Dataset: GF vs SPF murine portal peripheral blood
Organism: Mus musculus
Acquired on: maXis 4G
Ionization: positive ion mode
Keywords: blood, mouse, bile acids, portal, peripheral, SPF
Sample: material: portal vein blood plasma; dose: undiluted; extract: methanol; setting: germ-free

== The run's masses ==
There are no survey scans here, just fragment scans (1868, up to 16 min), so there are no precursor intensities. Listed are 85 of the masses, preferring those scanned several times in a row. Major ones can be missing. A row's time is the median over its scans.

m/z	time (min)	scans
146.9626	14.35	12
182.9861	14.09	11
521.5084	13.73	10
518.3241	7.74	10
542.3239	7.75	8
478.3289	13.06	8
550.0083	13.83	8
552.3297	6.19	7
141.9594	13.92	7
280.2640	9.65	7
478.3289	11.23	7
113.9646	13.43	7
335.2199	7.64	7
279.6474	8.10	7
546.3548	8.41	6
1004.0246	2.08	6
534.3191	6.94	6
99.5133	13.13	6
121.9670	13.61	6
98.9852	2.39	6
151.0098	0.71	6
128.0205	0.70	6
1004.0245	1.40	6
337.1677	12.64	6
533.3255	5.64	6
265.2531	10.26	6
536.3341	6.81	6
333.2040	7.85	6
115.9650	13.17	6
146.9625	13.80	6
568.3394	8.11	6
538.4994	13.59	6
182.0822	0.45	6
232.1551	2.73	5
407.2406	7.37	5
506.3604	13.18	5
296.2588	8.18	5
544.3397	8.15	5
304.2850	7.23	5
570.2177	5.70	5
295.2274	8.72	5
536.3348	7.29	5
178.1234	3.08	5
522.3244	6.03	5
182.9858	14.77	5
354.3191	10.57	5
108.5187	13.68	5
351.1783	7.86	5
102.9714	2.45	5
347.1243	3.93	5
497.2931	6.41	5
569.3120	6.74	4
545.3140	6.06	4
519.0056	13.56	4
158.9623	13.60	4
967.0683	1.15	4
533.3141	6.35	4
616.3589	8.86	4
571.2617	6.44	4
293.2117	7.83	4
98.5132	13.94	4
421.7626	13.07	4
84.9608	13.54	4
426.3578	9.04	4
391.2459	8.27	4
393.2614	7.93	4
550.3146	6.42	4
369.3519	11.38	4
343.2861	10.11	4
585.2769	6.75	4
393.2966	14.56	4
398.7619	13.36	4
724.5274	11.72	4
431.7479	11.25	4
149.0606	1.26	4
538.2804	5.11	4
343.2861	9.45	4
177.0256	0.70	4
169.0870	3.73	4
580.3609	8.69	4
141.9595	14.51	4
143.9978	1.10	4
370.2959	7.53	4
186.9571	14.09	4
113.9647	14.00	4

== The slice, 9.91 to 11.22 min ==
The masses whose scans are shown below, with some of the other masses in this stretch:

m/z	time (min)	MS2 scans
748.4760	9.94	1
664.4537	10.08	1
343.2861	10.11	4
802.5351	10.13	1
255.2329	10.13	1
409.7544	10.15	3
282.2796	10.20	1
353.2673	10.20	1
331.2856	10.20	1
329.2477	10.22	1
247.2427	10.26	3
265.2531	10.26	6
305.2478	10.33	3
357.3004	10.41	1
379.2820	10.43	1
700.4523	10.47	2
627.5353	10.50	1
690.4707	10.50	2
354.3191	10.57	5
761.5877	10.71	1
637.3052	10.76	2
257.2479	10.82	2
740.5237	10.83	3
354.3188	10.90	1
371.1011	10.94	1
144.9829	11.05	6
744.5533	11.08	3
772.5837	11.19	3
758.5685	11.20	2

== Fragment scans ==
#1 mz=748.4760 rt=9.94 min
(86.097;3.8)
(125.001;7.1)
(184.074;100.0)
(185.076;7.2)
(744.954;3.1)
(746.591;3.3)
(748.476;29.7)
A weak lead: PC 30:3;O3, C38H70NO11P, [M+H]+.

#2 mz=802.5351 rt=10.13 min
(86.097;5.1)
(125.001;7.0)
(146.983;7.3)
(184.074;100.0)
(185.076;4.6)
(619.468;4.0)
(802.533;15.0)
Ion formula probably C44H78NNaO8P+. Class: Glycerophospholipids.

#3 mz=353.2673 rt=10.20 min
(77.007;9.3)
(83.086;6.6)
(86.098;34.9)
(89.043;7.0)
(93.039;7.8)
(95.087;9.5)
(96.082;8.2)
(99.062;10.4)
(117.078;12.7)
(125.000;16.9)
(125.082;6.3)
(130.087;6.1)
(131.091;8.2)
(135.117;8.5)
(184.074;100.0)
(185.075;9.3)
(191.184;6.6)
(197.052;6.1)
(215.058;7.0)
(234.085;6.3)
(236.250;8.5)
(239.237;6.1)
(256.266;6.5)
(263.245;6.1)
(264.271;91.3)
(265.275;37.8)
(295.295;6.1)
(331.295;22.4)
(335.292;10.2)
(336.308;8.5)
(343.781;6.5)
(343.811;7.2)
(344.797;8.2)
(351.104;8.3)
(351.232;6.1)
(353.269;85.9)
Fragments with one fitting formula: 135.117 C10H15+, 130.087 C6H12NO2+, 83.086 C6H11+. No confident formula. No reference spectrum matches.

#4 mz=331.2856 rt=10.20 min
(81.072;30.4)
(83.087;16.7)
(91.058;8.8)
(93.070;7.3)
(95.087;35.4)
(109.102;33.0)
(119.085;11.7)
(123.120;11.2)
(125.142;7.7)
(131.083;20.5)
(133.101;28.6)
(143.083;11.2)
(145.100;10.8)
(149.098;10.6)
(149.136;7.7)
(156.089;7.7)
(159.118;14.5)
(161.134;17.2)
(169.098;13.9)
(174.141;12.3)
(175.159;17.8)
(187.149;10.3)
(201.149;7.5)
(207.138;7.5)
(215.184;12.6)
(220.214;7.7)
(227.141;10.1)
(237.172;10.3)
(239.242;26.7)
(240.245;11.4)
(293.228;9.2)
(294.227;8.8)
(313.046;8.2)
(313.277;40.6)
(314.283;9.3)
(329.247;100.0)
Mass differences fit H2O to 313.277. Fragments with one fitting formula: 93.070 C7H9+. No confident formula. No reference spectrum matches.

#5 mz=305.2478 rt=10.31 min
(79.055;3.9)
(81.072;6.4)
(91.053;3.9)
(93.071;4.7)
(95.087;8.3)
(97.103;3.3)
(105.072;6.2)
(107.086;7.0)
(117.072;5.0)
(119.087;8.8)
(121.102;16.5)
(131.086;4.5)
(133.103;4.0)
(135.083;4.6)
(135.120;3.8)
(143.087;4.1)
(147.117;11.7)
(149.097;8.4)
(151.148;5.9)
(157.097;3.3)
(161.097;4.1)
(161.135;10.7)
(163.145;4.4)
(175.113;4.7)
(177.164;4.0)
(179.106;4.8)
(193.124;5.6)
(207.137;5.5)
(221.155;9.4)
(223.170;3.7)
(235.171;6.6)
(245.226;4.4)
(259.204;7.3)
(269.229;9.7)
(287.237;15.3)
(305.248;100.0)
The ion is C20H33O2+.

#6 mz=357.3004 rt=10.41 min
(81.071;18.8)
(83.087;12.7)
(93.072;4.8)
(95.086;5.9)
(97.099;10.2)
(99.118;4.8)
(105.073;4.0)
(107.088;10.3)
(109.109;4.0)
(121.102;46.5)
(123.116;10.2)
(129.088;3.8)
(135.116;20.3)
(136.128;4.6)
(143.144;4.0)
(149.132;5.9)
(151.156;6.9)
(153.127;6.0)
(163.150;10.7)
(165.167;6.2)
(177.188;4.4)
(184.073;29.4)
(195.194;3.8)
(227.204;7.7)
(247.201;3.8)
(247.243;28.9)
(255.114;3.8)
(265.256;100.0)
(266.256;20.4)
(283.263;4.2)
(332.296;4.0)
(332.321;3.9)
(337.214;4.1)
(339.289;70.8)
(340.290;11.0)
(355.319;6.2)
The ion is C21H41O4+. This scan alone may not settle the call.

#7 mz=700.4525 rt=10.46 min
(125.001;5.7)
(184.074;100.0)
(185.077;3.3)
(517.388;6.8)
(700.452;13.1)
The ion is C35H68NNaO9P+. Class: Glycerophospholipids. Another ion of the same compound would help confirm this.

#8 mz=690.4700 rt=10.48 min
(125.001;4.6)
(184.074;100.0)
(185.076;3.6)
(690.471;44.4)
A weak lead: PC 28:2;O, C36H68NO9P, [M+H]+.

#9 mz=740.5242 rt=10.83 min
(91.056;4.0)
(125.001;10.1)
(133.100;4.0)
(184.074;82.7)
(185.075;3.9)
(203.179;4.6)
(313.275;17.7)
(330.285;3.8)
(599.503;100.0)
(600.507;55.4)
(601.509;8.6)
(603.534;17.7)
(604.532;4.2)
The ion is C41H75NO8P+. Class: Glycerophospholipids.

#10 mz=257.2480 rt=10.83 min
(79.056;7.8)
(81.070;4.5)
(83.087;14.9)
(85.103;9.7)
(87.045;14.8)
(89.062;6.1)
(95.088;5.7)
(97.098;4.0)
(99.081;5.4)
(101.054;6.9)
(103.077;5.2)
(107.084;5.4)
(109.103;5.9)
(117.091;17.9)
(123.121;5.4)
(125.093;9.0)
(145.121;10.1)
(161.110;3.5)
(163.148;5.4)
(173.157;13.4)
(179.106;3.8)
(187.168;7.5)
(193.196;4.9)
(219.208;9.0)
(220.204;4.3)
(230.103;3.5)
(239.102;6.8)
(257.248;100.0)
Ion formula probably C16H33O2+.

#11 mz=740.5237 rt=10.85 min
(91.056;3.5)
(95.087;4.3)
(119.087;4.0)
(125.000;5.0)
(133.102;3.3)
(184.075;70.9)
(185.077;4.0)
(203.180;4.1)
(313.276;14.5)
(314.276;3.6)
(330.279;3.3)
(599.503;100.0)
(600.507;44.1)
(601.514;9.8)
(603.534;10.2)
Peaks explained: 313.276 C19H37O3+, 203.180 C15H23+, 184.075 C5H15NO4P+, 125.000 C2H6O4P+, 119.087 C9H11+, 95.087 C7H11+. The ion is C41H75NO8P+. Class: Glycerophospholipids.

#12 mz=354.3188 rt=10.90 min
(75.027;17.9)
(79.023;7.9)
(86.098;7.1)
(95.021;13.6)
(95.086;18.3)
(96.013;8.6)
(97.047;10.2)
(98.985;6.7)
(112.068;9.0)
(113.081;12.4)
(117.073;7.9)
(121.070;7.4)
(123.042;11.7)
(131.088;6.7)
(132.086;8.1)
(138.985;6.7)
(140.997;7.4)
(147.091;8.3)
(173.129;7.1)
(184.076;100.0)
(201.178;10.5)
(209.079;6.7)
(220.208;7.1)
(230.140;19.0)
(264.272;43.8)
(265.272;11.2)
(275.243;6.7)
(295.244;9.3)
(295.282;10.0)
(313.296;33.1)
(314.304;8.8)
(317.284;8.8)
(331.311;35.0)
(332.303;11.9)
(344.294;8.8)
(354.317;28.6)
Fragments with one fitting formula: 95.086 C7H11+. No confident formula. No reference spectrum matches.

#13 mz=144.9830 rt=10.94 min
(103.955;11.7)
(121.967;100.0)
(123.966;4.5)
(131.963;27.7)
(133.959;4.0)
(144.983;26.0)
Ion formula probably C5H2N2NaS+. This spectrum alone may not be enough to confirm it. Much of the strong signal is not assigned to this ion.

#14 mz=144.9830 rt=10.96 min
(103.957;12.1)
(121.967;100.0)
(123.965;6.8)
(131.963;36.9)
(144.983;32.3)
Ion formula probably C5H2N2NaS+. This spectrum alone may not be enough to confirm it. Much of the strong signal is not assigned to this ion.

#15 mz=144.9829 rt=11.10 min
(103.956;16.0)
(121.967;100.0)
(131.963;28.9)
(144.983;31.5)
Ion formula probably C5H2N2NaS+. This spectrum alone may not be enough to confirm it. Much of the strong signal is not assigned to this ion.

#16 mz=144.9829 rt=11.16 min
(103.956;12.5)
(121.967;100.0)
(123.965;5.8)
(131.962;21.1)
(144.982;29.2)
Probably not a sample metabolite as such: chromium adduct ion, CrC2H7NO3+. This scan alone may not settle the call.

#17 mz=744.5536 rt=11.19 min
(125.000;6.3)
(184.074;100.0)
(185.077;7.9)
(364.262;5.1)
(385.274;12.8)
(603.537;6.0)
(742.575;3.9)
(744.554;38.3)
Fragment formulas: 385.274 C25H37O3+, 184.074 C5H15NO4P+, 125.000 C2H6O4P+. The ion is C41H79NO8P+.

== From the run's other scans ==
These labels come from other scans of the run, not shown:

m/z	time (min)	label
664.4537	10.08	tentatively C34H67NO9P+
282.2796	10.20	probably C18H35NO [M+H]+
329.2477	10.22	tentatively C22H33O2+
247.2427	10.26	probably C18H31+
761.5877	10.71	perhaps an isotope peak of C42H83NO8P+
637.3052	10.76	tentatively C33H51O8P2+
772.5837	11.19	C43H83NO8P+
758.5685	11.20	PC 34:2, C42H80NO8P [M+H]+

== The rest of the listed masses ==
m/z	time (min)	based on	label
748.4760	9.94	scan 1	tentatively PC 30:3;O3, C38H70NO11P [M+H]+
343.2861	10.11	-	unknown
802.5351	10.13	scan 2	tentatively C44H78NNaO8P+
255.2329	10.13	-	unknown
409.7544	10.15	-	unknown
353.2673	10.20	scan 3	unknown
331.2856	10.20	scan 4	unknown
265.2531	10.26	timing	probably [M+H-NH3]+ of the molecule that gives 282.2796 (C18H35NO)
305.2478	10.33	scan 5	C20H33O2+
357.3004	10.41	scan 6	probably C21H41O4+
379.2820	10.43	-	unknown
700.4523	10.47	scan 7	probably C35H68NNaO9P+
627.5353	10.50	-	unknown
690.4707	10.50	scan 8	tentatively PC 28:2;O, C36H68NO9P [M+H]+
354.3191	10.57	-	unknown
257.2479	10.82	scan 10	tentatively C16H33O2+
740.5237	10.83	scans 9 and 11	C41H75NO8P+
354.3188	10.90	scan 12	unknown
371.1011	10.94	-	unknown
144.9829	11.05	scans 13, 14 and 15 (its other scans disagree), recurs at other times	tentatively C5H2N2NaS+ (the spectrum may be mixed) (perhaps background, or a peak's tail)
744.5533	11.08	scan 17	C41H79NO8P+

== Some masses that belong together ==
- At 10.20 min, 2 masses probably come from one molecule, C18H35NO: 282.2796 [M+H]+ and 265.2531 [M+H-NH3]+.